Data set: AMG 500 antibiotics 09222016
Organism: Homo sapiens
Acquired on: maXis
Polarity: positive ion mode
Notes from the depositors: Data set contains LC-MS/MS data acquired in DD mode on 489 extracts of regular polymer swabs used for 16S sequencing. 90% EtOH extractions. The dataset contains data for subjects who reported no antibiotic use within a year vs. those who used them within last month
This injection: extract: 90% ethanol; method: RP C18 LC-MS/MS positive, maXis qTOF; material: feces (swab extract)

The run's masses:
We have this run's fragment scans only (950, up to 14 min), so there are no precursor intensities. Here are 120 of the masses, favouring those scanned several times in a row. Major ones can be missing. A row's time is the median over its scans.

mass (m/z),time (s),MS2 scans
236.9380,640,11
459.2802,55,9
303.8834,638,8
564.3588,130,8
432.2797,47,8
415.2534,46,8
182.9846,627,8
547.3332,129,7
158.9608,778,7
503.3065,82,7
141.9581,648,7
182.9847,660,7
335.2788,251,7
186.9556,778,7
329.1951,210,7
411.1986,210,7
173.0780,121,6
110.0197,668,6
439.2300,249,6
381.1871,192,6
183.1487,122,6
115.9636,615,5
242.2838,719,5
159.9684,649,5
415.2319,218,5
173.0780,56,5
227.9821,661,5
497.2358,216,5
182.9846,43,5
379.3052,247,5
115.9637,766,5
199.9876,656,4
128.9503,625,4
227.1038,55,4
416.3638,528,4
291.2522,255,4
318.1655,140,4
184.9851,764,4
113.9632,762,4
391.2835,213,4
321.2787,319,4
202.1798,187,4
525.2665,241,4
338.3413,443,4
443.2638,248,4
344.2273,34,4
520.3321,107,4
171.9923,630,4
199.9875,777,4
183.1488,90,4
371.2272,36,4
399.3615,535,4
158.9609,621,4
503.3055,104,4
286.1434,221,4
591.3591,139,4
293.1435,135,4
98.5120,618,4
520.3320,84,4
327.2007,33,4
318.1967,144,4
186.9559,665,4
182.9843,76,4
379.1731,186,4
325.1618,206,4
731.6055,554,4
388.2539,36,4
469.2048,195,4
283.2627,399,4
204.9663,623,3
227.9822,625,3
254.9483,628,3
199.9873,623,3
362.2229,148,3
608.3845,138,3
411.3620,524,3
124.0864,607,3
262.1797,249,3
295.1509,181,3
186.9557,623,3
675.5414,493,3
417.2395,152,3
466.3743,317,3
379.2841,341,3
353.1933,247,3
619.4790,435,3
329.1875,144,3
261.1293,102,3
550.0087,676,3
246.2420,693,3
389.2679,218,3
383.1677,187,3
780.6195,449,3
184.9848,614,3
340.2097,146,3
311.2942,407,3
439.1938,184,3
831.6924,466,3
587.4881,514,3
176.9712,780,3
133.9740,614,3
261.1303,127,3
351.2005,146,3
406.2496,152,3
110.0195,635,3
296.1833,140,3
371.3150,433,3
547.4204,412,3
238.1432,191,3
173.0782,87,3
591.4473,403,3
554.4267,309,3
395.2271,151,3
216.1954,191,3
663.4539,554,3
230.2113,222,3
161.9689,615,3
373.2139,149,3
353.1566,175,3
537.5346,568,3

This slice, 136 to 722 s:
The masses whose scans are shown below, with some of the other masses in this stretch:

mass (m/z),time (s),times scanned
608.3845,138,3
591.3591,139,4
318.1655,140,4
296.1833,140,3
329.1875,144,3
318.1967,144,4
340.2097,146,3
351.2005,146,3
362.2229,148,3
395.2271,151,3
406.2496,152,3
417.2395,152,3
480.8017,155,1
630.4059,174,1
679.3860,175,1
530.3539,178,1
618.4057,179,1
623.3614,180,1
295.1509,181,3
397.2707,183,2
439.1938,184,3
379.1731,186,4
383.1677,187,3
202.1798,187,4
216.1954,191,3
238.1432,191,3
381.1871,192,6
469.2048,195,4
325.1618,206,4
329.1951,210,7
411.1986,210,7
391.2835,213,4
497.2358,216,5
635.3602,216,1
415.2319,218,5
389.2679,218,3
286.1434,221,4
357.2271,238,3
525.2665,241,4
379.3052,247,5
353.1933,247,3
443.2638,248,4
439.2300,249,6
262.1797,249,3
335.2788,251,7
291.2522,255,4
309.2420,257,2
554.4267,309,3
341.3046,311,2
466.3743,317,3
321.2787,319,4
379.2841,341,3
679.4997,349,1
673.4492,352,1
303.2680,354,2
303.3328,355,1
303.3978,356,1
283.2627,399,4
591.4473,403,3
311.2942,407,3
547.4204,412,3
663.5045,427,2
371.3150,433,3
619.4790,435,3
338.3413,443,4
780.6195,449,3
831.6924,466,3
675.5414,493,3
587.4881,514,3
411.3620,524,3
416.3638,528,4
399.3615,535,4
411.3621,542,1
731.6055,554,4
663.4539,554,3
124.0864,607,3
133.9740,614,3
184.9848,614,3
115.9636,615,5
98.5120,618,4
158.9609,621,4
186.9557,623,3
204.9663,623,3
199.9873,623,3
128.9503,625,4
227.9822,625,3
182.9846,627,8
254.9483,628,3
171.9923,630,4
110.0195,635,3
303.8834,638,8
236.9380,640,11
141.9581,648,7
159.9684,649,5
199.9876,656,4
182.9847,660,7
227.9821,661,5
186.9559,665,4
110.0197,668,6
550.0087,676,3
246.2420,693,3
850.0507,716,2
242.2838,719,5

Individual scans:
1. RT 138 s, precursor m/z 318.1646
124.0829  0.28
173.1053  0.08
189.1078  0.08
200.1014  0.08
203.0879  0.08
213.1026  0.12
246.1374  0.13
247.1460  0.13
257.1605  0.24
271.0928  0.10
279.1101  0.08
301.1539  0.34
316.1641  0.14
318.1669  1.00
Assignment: No confident formula. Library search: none.

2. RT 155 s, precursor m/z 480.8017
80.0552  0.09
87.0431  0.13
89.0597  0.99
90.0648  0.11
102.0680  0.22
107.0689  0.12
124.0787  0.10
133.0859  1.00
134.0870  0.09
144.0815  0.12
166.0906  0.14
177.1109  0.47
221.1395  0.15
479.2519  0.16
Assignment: Low-mass fragments fit 144.0815 C10H10N+, 89.0597 C4H9O2+, 87.0431 C4H7O2+. Possible markers: 89.0597 (polyethylene glycol unit). No confident formula. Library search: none.

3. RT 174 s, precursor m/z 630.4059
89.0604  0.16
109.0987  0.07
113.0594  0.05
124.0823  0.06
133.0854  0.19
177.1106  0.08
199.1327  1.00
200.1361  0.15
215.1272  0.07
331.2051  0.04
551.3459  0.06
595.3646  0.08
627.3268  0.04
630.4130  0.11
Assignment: Ion C29H60NO13+, likely [M+NH4]+ of C29H56O13; structure open.
Assigned peaks:
  89.0604 C4H9O2+
  113.0594 C6H9O2+
  133.0854 C6H13O3+
  177.1106 C8H17O4+
  199.1327 C11H19O3+
  215.1272 C11H19O4+
  331.2051 C24H27O+
  595.3646 C29H55O12+ (H2O + NH3 lost)

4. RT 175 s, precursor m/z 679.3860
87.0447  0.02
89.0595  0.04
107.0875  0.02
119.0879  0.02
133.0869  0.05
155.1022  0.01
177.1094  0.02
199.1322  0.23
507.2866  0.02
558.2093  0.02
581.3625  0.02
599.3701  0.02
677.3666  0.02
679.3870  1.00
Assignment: Low-mass fragments fit 89.0595 C4H9O2+, 87.0447 C4H7O2+. Possible markers: 89.0595 (polyethylene glycol unit). No confident formula. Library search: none.

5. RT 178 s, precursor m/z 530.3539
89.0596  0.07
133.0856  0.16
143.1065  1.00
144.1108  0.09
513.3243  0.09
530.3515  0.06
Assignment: Likely CCCCCC(=O)OCCOCCOCCOCCOCCOCCOCCOCCOCCO (C24H48O11, [M+NH4]+). Class: Fatty Acyls.
Assigned peaks:
  89.0596 C4H9O2+ (piece *CCOCCO)
  133.0856 C6H13O3+ (piece *CCOCCOCCO)
  143.1065 C8H15O2+ (piece *CCOC(=O)CCCCC)
  513.3243 C24H49O11+ (NH3 lost)
  530.3515 C24H52NO11+ (precursor)
Candidates for C24H48O11 [M+NH4]+, with the chance of each:
  CCCCCC(=O)OCCOCCOCCOCCOCCOCCOCCOCCOCCO 0.70
  not listed 0.30

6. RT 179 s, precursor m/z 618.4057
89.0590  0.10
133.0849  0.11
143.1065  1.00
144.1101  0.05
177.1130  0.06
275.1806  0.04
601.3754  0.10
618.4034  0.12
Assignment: Tentatively CCCCCC(=O)OCCOCCOCCOCCOCCOCCOCCOCCOCCOCCOCCO (C28H56O13, [M+NH4]+).
Assigned peaks:
  89.0590 C4H9O2+
  133.0849 C6H13O3+
  143.1065 C8H15O2+
  601.3754 C28H57O13+ (NH3 lost)
  618.4034 C28H60NO13+ (precursor)
Candidates for C28H56O13 [M+NH4]+, with the chance of each:
  CCCCCC(=O)OCCOCCOCCOCCOCCOCCOCCOCCOCCOCCOCCO 0.69
  CCC(C)(C)C(=O)OCCOCCOCCOCCOCCOCCOCCOCCOCCOCCOCCO 0.03
  not listed 0.28

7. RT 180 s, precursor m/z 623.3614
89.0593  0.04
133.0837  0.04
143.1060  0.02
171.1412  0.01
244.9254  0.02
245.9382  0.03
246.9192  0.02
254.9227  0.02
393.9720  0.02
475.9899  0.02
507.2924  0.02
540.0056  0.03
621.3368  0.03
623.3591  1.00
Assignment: Appears at about the same time as scan 6, and the two masses fit one molecule, C28H56O13, as [M+NH4]+ there and [M+Na]+ here. The ion is then C28H56NaO13+.

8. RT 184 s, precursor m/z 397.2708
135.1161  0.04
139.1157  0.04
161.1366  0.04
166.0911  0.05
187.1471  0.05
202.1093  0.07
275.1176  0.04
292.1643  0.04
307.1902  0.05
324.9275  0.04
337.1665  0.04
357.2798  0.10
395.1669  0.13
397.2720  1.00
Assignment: Low-mass fragments fit 135.1161 C10H15+. No confident formula. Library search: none.

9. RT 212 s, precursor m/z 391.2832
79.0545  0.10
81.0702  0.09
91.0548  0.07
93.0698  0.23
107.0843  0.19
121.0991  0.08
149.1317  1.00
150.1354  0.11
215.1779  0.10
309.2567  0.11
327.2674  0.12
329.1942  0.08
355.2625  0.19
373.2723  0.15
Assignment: Composition C24H39O4+; not identified further. Class: Steroids and steroid derivatives.
Assigned peaks:
  79.0545 C6H7+
  81.0702 C6H9+
  91.0548 C7H7+
  93.0698 C7H9+
  107.0843 C8H11+
  149.1317 C11H17+
  215.1779 C16H23+ (C8H16O4 lost)
  309.2567 C23H33+
  327.2674 C23H35O+ (CH2O2 + H2O lost)
  355.2625 C24H35O2+ (2 H2O lost)
  373.2723 C24H37O3+ (H2O lost)

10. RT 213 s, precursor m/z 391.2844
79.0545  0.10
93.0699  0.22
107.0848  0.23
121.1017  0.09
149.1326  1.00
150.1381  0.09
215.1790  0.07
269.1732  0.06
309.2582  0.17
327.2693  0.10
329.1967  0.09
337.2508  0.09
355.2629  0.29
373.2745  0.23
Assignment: Composition C24H39O4+; not identified further. Class: Steroids and steroid derivatives.
Assigned peaks:
  79.0545 C6H7+
  93.0699 C7H9+
  107.0848 C8H11+
  121.1017 C9H13+
  149.1326 C11H17+
  215.1790 C16H23+ (C8H16O4 lost)
  269.1732 C15H25O4+ (C9H14 lost)
  309.2582 C23H33+
  327.2693 C23H35O+ (CH2O2 + H2O lost)
  337.2508 C24H33O+ (3 H2O lost)
  355.2629 C24H35O2+ (2 H2O lost)
  373.2745 C24H37O3+ (H2O lost)

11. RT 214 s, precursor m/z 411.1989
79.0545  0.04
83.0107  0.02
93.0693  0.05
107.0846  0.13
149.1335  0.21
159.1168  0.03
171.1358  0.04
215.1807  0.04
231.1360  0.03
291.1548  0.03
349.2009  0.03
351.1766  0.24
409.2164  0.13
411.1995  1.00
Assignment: Ion C19H32NaO8+, likely [M+Na]+ of C19H32O8; structure open. Class: Carboxylic acids and derivatives.
Assigned peaks:
  79.0545 C6H7+
  83.0107 C2H4NaO2+
  93.0693 C7H9+
  107.0846 C8H11+
  159.1168 C12H15+
  231.1360 C13H20NaO2+ (C6H12O6 lost)
  291.1548 C15H24NaO4+ (C4H8O4 lost)
  351.1766 C17H28NaO6+ (C2H4O2 lost)
  411.1995 C19H32NaO8+ (precursor)

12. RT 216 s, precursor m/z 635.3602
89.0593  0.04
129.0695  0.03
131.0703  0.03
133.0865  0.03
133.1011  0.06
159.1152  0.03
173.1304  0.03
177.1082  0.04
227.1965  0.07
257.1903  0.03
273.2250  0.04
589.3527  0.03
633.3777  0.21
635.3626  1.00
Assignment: Losses from the precursor: CH2O2 to 589.3527. Low-mass fragments fit 133.1011 C10H13+, 133.0865 C6H13O3+, 129.0695 C10H9+, 89.0593 C4H9O2+. Possible markers: 133.0865 (polyethylene glycol unit), 89.0593 (polyethylene glycol unit). No confident formula. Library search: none.

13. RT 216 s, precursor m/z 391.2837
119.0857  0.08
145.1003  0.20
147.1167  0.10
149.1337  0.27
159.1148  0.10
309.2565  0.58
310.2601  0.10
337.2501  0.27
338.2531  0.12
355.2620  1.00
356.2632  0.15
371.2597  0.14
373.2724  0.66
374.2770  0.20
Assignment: Tentative: 12-Ketolithocholic acid (C24H38O4, [M+H]+), CC(CCC(=O)O)C1CCC2C3CCC4CC(O)CCC4(C)C3CC(=O)C12C, or a close isomer. Belongs to Steroids and steroid derivatives.
Assigned peaks:
  119.0857 C9H11+
  145.1003 C11H13+
  147.1167 C11H15+
  309.2565 C23H33+
  337.2501 C24H33O+ (3 H2O lost)
  355.2620 C24H35O2+ (2 H2O lost)
  373.2724 C24H37O3+ (H2O lost)

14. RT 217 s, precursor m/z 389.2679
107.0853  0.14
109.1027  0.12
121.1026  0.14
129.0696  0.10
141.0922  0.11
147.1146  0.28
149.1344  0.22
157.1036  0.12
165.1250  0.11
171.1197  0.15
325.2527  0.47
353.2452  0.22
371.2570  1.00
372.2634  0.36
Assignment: Composition C24H37O4+; not identified further.
Assigned peaks:
  107.0853 C8H11+
  129.0696 C10H9+
  325.2527 C23H33O+ (CH2O2 + H2O lost)
  353.2452 C24H33O2+ (2 H2O lost)
  371.2570 C24H35O3+ (H2O lost)
  372.2634 C24H36O3+•
Candidates for C24H36O4 [M+H]+, with the chance of each:
  3,12-Diketocholanic acid, CC(CCC(=O)O)C1CCC2C3CCC4CC(=O)CCC4(C)C3CC(=O)C12C 0.10
  not listed 0.90

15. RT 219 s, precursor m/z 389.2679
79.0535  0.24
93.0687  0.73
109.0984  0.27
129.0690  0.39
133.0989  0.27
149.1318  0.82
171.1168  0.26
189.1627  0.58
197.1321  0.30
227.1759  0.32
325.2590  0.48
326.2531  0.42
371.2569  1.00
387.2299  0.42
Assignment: Composition C24H37O4+; not identified further.
Assigned peaks:
  79.0535 C6H7+
  93.0687 C7H9+
  129.0690 C10H9+
  149.1318 C11H17+
  171.1168 C13H15+
  189.1627 C14H21+
  197.1321 C15H17+ (C9H20O4 lost)
  371.2569 C24H35O3+ (H2O lost)
Candidates for C24H36O4 [M+H]+, with the chance of each:
  3,12-Diketocholanic acid, CC(CCC(=O)O)C1CCC2C3CCC4CC(=O)CCC4(C)C3CC(=O)C12C 0.25
  3beta-Hydroxy-7-oxochol-5-en-24-oic Acid, CC(CCC(=O)O)C1CCC2C3C(=O)C=C4CC(O)CCC4(C)C3CCC12C 0.03
  not listed 0.72

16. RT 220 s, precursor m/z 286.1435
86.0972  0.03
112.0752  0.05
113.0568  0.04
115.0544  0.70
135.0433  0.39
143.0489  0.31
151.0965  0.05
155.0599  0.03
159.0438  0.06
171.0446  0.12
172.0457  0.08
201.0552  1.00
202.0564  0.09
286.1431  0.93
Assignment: Level 2: Piperine | C17H19NO3 | [M+H]+ | O=C(C=CC=Cc1ccc2c(c1)OCO2)N1CCCCC1.
Assigned peaks:
  86.0972 C5H12N+ (piece *N1CCCCC1)
  112.0752 C6H10NO+ (piece *C(=O)N1CCCCC1)
  115.0544 C9H7+ (C8H13NO3 lost)
  135.0433 C8H7O2+ (C9H13NO lost)
  143.0489 C10H7O+ (C7H13NO2 lost)
  159.0438 C10H7O2+ (C7H13NO lost)
  171.0446 C11H7O2+ (C6H13NO lost)
  201.0552 C12H9O3+ (piece *C(=O)C=CC=Cc1ccc2c(c1)OCO2)
  286.1431 C17H20NO3+ (precursor)

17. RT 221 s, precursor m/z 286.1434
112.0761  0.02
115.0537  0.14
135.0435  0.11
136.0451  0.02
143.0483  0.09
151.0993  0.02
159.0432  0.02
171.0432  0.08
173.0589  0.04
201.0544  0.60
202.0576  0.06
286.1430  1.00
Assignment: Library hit: Piperine; C17H19NO3; [M+H]+; O=C(C=CC=Cc1ccc2c(c1)OCO2)N1CCCCC1.
Assigned peaks:
  112.0761 C6H10NO+ (piece *C(=O)N1CCCCC1)
  115.0537 C9H7+ (C8H13NO3 lost)
  135.0435 C8H7O2+ (C9H13NO lost)
  143.0483 C10H7O+ (C7H13NO2 lost)
  159.0432 C10H7O2+ (C7H13NO lost)
  171.0432 C11H7O2+ (C6H13NO lost)
  173.0589 C11H9O2+ (piece *C=CC=Cc1ccc2c(c1)OCO2)
  201.0544 C12H9O3+ (piece *C(=O)C=CC=Cc1ccc2c(c1)OCO2)
  286.1430 C17H20NO3+ (precursor)

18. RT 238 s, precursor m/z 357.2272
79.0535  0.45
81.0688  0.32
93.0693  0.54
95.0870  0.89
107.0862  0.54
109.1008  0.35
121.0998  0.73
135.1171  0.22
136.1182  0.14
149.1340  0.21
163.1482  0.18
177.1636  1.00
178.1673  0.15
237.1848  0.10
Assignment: Ion C19H33O6+, likely [M+H]+ of C19H32O6; structure open.
Assigned peaks:
  79.0535 C6H7+
  81.0688 C6H9+
  93.0693 C7H9+
  107.0862 C8H11+
  109.1008 C8H13+
  135.1171 C10H15+
  163.1482 C12H19+ (C7H14O6 lost)
  177.1636 C13H21+ (C6H12O6 lost)
  237.1848 C15H25O2+ (C4H8O4 lost)

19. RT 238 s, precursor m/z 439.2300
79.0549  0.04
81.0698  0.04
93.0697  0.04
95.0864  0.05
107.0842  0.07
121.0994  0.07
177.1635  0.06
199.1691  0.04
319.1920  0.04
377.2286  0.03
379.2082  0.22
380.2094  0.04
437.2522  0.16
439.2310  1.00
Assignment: Ion C21H36NaO8+, likely [M+Na]+ of C21H36O8; structure open.
Assigned peaks:
  79.0549 C6H7+
  81.0698 C6H9+
  93.0697 C7H9+
  95.0864 C7H11+
  177.1635 C13H21+
  199.1691 C12H23O2+
  377.2286 C20H34NaO5+ (CH2O3 lost)
  379.2082 C19H32NaO6+ (C2H4O2 lost)
  439.2310 C21H36NaO8+ (precursor)

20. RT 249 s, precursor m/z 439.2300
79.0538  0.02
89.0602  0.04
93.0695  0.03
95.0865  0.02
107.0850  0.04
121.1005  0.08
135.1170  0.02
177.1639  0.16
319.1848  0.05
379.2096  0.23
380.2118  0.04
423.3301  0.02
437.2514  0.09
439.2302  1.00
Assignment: Ion C21H36NaO8+, likely [M+Na]+ of C21H36O8; structure open. Class: Carboxylic acids and derivatives.
Assigned peaks:
  79.0538 C6H7+
  89.0602 C4H9O2+
  93.0695 C7H9+
  107.0850 C8H11+
  121.1005 C9H13+
  135.1170 C10H15+
  177.1639 C13H21+
  439.2302 C21H36NaO8+ (precursor)

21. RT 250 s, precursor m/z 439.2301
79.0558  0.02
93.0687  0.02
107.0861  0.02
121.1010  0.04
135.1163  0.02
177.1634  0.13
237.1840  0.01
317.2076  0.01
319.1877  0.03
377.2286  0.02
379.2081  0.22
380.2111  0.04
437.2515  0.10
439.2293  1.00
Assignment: Ion C21H36NaO8+, likely [M+Na]+ of C21H36O8; structure open. Class: Carboxylic acids and derivatives.
Assigned peaks:
  93.0687 C7H9+
  107.0861 C8H11+
  121.1010 C9H13+
  135.1163 C10H15+
  177.1634 C13H21+
  237.1840 C15H25O2+
  317.2076 C18H30NaO3+ (C3H6O5 lost)
  377.2286 C20H34NaO5+ (CH2O3 lost)
  379.2081 C19H32NaO6+ (C2H4O2 lost)
  439.2293 C21H36NaO8+ (precursor)

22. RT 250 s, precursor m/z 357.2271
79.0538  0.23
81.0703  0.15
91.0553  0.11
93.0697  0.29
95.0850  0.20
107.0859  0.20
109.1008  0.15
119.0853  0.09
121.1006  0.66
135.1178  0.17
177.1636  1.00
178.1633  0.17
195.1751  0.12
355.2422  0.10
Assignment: Ion C19H33O6+, likely [M+H]+ of C19H32O6; structure open.
Assigned peaks:
  79.0538 C6H7+
  81.0703 C6H9+
  93.0697 C7H9+
  95.0850 C7H11+
  107.0859 C8H11+
  109.1008 C8H13+
  119.0853 C9H11+
  121.1006 C9H13+
  177.1636 C13H21+ (C6H12O6 lost)
  195.1751 C13H23O+ (C6H10O5 lost)

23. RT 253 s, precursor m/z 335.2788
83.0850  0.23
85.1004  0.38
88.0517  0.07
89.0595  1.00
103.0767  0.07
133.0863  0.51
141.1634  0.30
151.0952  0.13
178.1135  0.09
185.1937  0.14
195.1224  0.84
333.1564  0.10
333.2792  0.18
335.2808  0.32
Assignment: Ion C18H39O5+, likely [M+H]+ of C18H38O5; structure open. Class: Organooxygen compounds.
Assigned peaks:
  83.0850 C6H11+
  85.1004 C6H13+
  141.1634 C10H21+ (C8H18O5 lost)
  151.0952 C6H15O4+ (C12H24O lost)
  195.1224 C8H19O5+ (C10H20 lost)
  335.2808 C18H39O5+ (precursor)
Candidates for C18H38O5 [M+H]+, with the chance of each:
  2-[2-[2-(2-decoxyethoxy)ethoxy]ethoxy]ethanol, CCCCCCCCCCOCCOCCOCCOCCO 0.17
  not listed 0.83

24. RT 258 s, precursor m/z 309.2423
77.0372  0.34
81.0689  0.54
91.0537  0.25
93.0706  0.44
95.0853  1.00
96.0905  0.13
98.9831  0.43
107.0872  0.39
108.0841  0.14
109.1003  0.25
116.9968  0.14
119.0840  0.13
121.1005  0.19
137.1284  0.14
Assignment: Composition C19H33O3+; not identified further.
Assigned peaks:
  81.0689 C6H9+
  91.0537 C7H7+
  93.0706 C7H9+
  95.0853 C7H11+
  109.1003 C8H13+
  121.1005 C9H13+ (C10H20O3 lost)

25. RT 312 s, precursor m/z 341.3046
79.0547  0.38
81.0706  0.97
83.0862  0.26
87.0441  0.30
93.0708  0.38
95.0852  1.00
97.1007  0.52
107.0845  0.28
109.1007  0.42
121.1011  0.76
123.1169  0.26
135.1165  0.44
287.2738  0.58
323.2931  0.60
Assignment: Ion C21H41O3+, likely [M+H]+ of C21H40O3; structure open.
Assigned peaks:
  79.0547 C6H7+
  81.0706 C6H9+
  83.0862 C6H11+
  87.0441 C4H7O2+
  95.0852 C7H11+
  97.1007 C7H13+
  107.0845 C8H11+
  109.1007 C8H13+
  121.1011 C9H13+
  123.1169 C9H15+
  135.1165 C10H15+
  287.2738 C21H35+ (3 H2O lost)
  323.2931 C21H39O2+ (H2O lost)
Candidates for C21H40O3 [M+H]+, with the chance of each:
  henicosa-12,15-diene-1,2,4-triol, CCCCCC=CCC=CCCCCCCCC(O)CC(O)CO 0.27
  henicosa-12,15-diene-1,2,3-triol, CCCCCC=CCC=CCCCCCCCCC(O)C(O)CO 0.05
  not listed 0.68

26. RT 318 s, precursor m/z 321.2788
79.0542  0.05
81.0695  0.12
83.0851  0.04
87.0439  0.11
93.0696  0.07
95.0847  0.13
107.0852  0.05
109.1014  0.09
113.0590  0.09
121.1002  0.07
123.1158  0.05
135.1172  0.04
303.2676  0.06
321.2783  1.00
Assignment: Composition C21H37O2+; not identified further.
Assigned peaks:
  79.0542 C6H7+
  81.0695 C6H9+
  83.0851 C6H11+
  87.0439 C4H7O2+
  93.0696 C7H9+
  95.0847 C7H11+
  107.0852 C8H11+
  109.1014 C8H13+
  113.0590 C6H9O2+
  121.1002 C9H13+
  123.1158 C9H15+ (C12H22O2 lost)
  135.1172 C10H15+ (C11H22O2 lost)
  303.2676 C21H35O+ (H2O lost)
  321.2783 C21H37O2+ (precursor)

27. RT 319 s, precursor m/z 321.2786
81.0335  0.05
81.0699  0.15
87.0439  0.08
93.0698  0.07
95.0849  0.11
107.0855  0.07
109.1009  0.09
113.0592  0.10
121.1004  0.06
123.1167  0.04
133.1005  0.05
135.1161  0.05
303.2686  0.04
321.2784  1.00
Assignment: Composition C21H37O2+; not identified further.
Assigned peaks:
  81.0335 C5H5O+
  81.0699 C6H9+
  87.0439 C4H7O2+
  93.0698 C7H9+
  95.0849 C7H11+
  107.0855 C8H11+
  109.1009 C8H13+
  113.0592 C6H9O2+
  121.1004 C9H13+
  123.1167 C9H15+ (C12H22O2 lost)
  133.1005 C10H13+ (C11H24O2 lost)
  135.1161 C10H15+ (C11H22O2 lost)
  303.2686 C21H35O+ (H2O lost)
  321.2784 C21H37O2+ (precursor)

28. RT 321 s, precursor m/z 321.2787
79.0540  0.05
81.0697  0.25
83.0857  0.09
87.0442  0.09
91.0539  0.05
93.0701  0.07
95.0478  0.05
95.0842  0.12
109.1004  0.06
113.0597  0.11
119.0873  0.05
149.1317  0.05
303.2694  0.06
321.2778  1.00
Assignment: Composition C21H37O2+; not identified further.
Assigned peaks:
  79.0540 C6H7+
  81.0697 C6H9+
  83.0857 C6H11+
  87.0442 C4H7O2+
  91.0539 C7H7+
  93.0701 C7H9+
  109.1004 C8H13+
  113.0597 C6H9O2+
  149.1317 C11H17+ (C10H20O2 lost)
  303.2694 C21H35O+ (H2O lost)
  321.2778 C21H37O2+ (precursor)

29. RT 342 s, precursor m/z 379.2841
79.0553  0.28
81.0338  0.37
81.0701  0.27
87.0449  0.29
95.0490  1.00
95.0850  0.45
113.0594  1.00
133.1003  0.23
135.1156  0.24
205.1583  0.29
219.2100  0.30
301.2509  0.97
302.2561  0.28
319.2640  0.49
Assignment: Composition C23H39O4+; not identified further.
Assigned peaks:
  81.0338 C5H5O+
  81.0701 C6H9+
  87.0449 C4H7O2+
  95.0490 C6H7O+
  95.0850 C7H11+
  113.0594 C6H9O2+
  133.1003 C10H13+
  135.1156 C10H15+
  205.1583 C14H21O+ (C9H18O3 lost)
  219.2100 C16H27+ (C7H12O4 lost)
  301.2509 C21H33O+ (C2H6O3 lost)
  319.2640 C21H35O2+ (C2H4O2 lost)

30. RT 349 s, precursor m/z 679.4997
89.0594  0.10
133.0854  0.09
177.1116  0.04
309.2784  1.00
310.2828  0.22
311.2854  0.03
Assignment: Tentatively CCCCCCCCC=CCCCCCCCC(=O)OCCOCCOCCOCCOCCOCCOCCOCCOCCO or a related isomer (C36H70O11, [M+H]+).
Assigned peaks:
  89.0594 C4H9O2+
  133.0854 C6H13O3+
  309.2784 C20H37O2+

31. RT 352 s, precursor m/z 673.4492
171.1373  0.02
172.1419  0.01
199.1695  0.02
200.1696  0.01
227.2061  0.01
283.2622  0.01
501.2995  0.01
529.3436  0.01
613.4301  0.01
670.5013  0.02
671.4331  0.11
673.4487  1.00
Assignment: Ion C34H66NaO11+, likely [M+Na]+ of C34H66O11; structure open.

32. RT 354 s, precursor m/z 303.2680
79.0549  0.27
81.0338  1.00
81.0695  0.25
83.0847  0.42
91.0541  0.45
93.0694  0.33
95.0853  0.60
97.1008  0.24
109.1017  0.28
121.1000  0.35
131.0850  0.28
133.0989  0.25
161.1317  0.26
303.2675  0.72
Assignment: Composition C21H35O+; not identified further.
Assigned peaks:
  79.0549 C6H7+
  81.0338 C5H5O+
  81.0695 C6H9+
  83.0847 C6H11+
  91.0541 C7H7+
  93.0694 C7H9+
  95.0853 C7H11+
  97.1008 C7H13+
  109.1017 C8H13+ (C13H22O lost)
  121.1000 C9H13+ (C12H22O lost)
  131.0850 C10H11+ (C11H24O lost)
  161.1317 C12H17+ (C9H18O lost)
  303.2675 C21H35O+ (precursor)
Candidates for C21H34O [M+H]+, with the chance of each:
  2-[(8Z,11Z)-heptadeca-8,11-dienyl]furan, CCCCCC=CCC=CCCCCCCCc1ccco1 0.11
  not listed 0.89

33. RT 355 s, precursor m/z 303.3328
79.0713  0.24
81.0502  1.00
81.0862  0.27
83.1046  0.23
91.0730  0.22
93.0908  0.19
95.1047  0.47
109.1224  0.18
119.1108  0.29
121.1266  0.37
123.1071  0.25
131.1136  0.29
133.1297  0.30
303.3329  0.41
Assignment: No confident formula. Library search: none.

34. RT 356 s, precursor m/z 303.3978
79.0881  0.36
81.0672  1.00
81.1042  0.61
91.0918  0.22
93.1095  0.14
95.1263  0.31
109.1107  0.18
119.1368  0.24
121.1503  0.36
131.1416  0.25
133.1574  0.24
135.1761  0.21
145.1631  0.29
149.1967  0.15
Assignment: No confident formula. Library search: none.

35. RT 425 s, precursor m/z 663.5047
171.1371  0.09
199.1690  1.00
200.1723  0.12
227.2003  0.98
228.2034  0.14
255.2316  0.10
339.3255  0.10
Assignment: Composition C36H71O10+; not identified further. Another ion of the same compound would help confirm this.
Assigned peaks:
  171.1371 C10H19O2+
  199.1690 C12H23O2+
  227.2003 C14H27O2+
  255.2316 C16H31O2+
  339.3255 C22H43O2+

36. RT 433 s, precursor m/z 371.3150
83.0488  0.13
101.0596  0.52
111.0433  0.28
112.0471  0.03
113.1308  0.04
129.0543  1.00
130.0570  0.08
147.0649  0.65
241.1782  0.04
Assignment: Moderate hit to Di(2-ethylhexyl) adipate, CCCCC(CC)COC(=O)CCCCC(=O)OCC(CC)CCCC; C22H42O4 as [M+H]+. The formula is firmer than the structure. Belongs to Lipids and lipid-like molecules / Fatty Acyls.
Assigned peaks:
  83.0488 C5H7O+
  101.0596 C5H9O2+
  111.0433 C6H7O2+
  129.0543 C6H9O3+
  147.0649 C6H11O4+
  241.1782 C14H25O3+ (C8H18O lost)

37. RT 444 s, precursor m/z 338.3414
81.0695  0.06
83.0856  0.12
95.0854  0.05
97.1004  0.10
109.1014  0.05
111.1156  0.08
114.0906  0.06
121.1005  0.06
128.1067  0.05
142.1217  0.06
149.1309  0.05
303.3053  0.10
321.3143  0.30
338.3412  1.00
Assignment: FA 22:1 amide, C22H43NO, [M+H]+ (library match). The chain is known only by its carbons and double bonds.
Assigned peaks:
  81.0695 C6H9+
  83.0856 C6H11+
  95.0854 C7H11+
  97.1004 C7H13+
  109.1014 C8H13+
  111.1156 C8H15+
  114.0906 C6H12NO+
  121.1005 C9H13+
  128.1067 C7H14NO+
  142.1217 C8H16NO+ (C14H28 lost)
  303.3053 C22H39+ (H2O + NH3 lost)
  321.3143 C22H41O+ (NH3 lost)
  338.3412 C22H44NO+ (precursor)

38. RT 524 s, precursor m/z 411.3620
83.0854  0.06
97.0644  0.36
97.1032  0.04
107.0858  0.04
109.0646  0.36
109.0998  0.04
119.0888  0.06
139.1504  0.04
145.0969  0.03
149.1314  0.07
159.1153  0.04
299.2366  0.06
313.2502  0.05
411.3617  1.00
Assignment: Ion C29H47O+, likely [M+H]+ of C29H46O; structure open. Class: Steroids and steroid derivatives.
Assigned peaks:
  83.0854 C6H11+
  97.0644 C6H9O+
  107.0858 C8H11+
  109.0646 C7H9O+
  149.1314 C11H17+
  299.2366 C21H31O+ (C8H16 lost)
  313.2502 C22H33O+ (C7H14 lost)
  411.3617 C29H47O+ (precursor)
Candidates for C29H46O [M+H]+, with the chance of each:
  Stigmasta-4,22-dien-3-one, CCC(C=CC(C)C1CCC2C3CCC4=CC(=O)CCC4(C)C3CCC12C)C(C)C 0.21
  C=C(CCC(C)C1CCC2C3CCC4=CC(=O)CCC4(C)C3CCC12C)C(C)CC 0.03
  not listed 0.76

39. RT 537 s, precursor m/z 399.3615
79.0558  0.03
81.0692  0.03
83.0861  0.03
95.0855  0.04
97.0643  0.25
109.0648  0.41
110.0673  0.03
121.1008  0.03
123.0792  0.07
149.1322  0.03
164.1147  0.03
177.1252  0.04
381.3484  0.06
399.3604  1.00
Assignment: Composition C28H47O+; not identified further.
Assigned peaks:
  81.0692 C6H9+
  83.0861 C6H11+
  95.0855 C7H11+
  97.0643 C6H9O+
  109.0648 C7H9O+
  121.1008 C9H13+
  123.0792 C8H11O+
  149.1322 C11H17+
  381.3484 C28H45+ (H2O lost)
  399.3604 C28H47O+ (precursor)

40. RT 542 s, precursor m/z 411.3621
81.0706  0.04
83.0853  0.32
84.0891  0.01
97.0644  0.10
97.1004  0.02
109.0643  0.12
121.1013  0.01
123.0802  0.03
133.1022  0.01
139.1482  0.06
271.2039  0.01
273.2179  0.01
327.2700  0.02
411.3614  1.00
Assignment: Ion C29H47O+, likely [M+H]+ of C29H46O; structure open.
Assigned peaks:
  81.0706 C6H9+
  83.0853 C6H11+
  97.0644 C6H9O+
  97.1004 C7H13+
  109.0643 C7H9O+
  123.0802 C8H11O+
  139.1482 C10H19+
  411.3614 C29H47O+ (precursor)
Candidates for C29H46O [M+H]+, with the chance of each:
  Stigmasta-4,22-dien-3-one, CCC(C=CC(C)C1CCC2C3CCC4=CC(=O)CCC4(C)C3CCC12C)C(C)C 0.49
  C=C(C)C(C)(C)CCC(C)C1CCC2C3CCC4=CC(=O)CCC4(C)C3CCC12C 0.04
  CCC(=CCC(C)C)C(C)C1CCC2C3CCC4=CC(=O)CCC4(C)C3CCC12C 0.04
  not listed 0.43

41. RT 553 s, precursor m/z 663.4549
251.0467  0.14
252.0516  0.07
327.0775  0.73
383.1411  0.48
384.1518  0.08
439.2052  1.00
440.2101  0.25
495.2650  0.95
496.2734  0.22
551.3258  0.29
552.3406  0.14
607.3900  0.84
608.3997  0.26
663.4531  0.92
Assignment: [M+H]+ of C42H63O4P. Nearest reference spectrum Tris(2,4-di-tert-butylphenyl)phosphate, CC(C)(C)c1ccc(OP(=O)(Oc2ccc(C(C)(C)C)cc2C(C)(C)C)Oc2ccc(C(C)(C)C)cc2C(C)(C)C)c(C(C)(C)C)c1; the fit is partial, so an isomer is as likely.
Assigned peaks:
  327.0775 C18H16O4P+
  383.1411 C22H24O4P+
  439.2052 C26H32O4P+
  495.2650 C30H40O4P+ (C12H24 lost)
  496.2734 C30H41O4P+•
  551.3258 C34H48O4P+ (C8H16 lost)
  607.3900 C38H56O4P+ (C4H8 lost)
  608.3997 C38H57O4P+•
  663.4531 C42H64O4P+ (precursor)

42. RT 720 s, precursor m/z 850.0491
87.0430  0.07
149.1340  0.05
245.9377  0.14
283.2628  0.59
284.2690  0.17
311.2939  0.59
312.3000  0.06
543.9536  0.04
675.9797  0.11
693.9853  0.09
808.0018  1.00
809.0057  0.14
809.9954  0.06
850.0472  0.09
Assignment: Losses from the precursor: C3H6 to 808.0018. Low-mass fragments fit 87.0430 C4H7O2+. No confident formula. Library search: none.

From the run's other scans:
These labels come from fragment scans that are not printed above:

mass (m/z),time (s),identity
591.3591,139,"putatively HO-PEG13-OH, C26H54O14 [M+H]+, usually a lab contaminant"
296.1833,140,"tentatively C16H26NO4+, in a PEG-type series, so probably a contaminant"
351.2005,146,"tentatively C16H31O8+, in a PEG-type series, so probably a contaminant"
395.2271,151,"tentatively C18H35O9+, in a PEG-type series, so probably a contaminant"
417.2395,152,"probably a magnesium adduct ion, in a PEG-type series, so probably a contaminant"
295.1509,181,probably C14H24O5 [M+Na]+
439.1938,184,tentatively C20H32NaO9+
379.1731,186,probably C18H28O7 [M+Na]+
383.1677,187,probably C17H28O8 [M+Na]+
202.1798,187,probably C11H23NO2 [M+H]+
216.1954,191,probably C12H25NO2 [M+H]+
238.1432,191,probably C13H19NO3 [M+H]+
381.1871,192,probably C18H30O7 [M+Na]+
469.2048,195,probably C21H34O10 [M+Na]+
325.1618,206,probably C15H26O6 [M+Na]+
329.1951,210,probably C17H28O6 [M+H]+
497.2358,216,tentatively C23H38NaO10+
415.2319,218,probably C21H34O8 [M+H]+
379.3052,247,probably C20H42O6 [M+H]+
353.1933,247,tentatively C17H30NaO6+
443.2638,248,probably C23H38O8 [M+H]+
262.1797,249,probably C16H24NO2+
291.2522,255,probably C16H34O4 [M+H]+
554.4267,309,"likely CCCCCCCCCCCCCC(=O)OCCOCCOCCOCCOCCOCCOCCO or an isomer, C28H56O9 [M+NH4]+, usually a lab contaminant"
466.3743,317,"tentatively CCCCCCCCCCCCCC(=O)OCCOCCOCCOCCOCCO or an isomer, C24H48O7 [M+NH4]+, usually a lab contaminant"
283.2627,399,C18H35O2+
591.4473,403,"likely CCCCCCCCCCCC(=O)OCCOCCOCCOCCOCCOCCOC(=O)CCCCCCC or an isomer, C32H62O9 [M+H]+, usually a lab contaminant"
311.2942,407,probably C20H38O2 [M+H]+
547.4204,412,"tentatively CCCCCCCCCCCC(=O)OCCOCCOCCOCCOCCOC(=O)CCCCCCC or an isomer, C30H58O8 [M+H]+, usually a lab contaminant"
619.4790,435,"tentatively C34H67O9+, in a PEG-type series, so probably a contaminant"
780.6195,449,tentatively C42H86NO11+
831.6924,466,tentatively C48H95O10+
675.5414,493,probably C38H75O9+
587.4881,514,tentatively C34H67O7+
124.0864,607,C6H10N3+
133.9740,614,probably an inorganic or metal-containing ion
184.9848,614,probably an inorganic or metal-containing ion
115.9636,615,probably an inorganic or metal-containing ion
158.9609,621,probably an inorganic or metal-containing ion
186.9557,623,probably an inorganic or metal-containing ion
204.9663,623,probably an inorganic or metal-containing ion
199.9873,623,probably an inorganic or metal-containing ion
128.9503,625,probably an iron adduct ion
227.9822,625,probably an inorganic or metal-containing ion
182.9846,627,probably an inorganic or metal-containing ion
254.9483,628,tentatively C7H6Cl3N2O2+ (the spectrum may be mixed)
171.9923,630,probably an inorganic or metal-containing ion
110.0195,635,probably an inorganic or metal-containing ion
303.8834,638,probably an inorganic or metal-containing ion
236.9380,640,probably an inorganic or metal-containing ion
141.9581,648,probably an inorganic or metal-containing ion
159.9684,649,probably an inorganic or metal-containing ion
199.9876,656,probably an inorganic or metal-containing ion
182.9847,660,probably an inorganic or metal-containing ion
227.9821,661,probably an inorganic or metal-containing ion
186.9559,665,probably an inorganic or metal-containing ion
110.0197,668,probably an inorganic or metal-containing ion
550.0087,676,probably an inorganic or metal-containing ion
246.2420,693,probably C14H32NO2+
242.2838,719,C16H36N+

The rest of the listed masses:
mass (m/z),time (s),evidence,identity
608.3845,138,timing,"probably [M+NH4]+ of the molecule that gives 591.3591 (putatively HO-PEG13-OH), usually a lab contaminant"
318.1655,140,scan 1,unknown
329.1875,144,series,"probably an ethoxylated polymer, one of a series 44.026 Da apart in neutral mass"
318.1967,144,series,"probably an ethoxylated polymer, one of a series 44.026 Da apart in neutral mass"
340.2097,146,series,"probably an ethoxylated polymer, one of a series 44.026 Da apart in neutral mass"
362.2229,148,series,"probably an ethoxylated polymer, one of a series 44.026 Da apart in neutral mass"
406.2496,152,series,"probably an ethoxylated polymer, one of a series 44.026 Da apart in neutral mass"
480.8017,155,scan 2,unknown
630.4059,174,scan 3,probably C29H56O13 [M+NH4]+
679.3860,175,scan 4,unknown
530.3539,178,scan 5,"likely CCCCCC(=O)OCCOCCOCCOCCOCCOCCOCCOCCOCCO, C24H48O11 [M+NH4]+, usually a lab contaminant"
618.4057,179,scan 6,"tentatively CCCCCC(=O)OCCOCCOCCOCCOCCOCCOCCOCCOCCOCCOCCO, C28H56O13 [M+NH4]+, usually a lab contaminant"
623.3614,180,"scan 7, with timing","probably [M+Na]+ of the molecule that gives 618.4057 (tentatively CCCCCC(=O)OCCOCCOCCOCCOCCOCCOCCOCCOCCOCCOCCO), usually a lab contaminant"
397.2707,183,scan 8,unknown
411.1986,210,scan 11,probably C19H32O8 [M+Na]+
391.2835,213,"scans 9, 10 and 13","tentatively 12-Ketolithocholic acid or an isomer, C24H38O4 [M+H]+"
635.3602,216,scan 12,unknown
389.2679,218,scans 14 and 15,C24H37O4+
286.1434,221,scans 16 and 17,"putatively Piperine, C17H19NO3 [M+H]+"
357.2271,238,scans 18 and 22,probably C19H32O6 [M+H]+
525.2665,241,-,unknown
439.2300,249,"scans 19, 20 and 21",probably C21H36O8 [M+Na]+
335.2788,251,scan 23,probably C18H38O5 [M+H]+
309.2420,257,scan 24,C19H33O3+
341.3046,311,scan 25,probably C21H40O3 [M+H]+
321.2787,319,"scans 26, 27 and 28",C21H37O2+
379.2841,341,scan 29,C23H39O4+
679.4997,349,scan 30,"tentatively CCCCCCCCC=CCCCCCCCC(=O)OCCOCCOCCOCCOCCOCCOCCOCCOCCO or an isomer, C36H70O11 [M+H]+, usually a lab contaminant"
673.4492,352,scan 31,probably C34H66O11 [M+Na]+
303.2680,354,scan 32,C21H35O+
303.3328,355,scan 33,unknown
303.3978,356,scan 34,unknown
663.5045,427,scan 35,"probably C36H71O10+, in a PEG-type series, so probably a contaminant"
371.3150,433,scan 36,"tentatively Di(2-ethylhexyl) adipate or an isomer, C22H42O4 [M+H]+, usually a lab contaminant"
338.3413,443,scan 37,"putatively FA 22:1 amide, C22H43NO [M+H]+, usually a lab contaminant"
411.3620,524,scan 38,probably C29H46O [M+H]+
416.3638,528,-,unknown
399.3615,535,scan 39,C28H47O+
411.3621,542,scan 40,probably C29H46O [M+H]+
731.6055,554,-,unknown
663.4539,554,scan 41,"tentatively Tris(2,4-di-tert-butylphenyl)phosphate or an isomer, C42H63O4P [M+H]+, usually a lab contaminant"
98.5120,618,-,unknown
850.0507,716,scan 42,unknown

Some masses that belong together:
- At 139 s, 2 masses probably come from one molecule, putatively HO-PEG13-OH (C26H54O14), usually a lab contaminant: 591.3591 [M+H]+ and 608.3845 [M+NH4]+.
- At 179 s, 2 masses probably come from one molecule, tentatively CCCCCC(=O)OCCOCCOCCOCCOCCOCCOCCOCCOCCOCCOCCO (C28H56O13), usually a lab contaminant: 618.4057 [M+NH4]+ and 623.3614 [M+Na]+.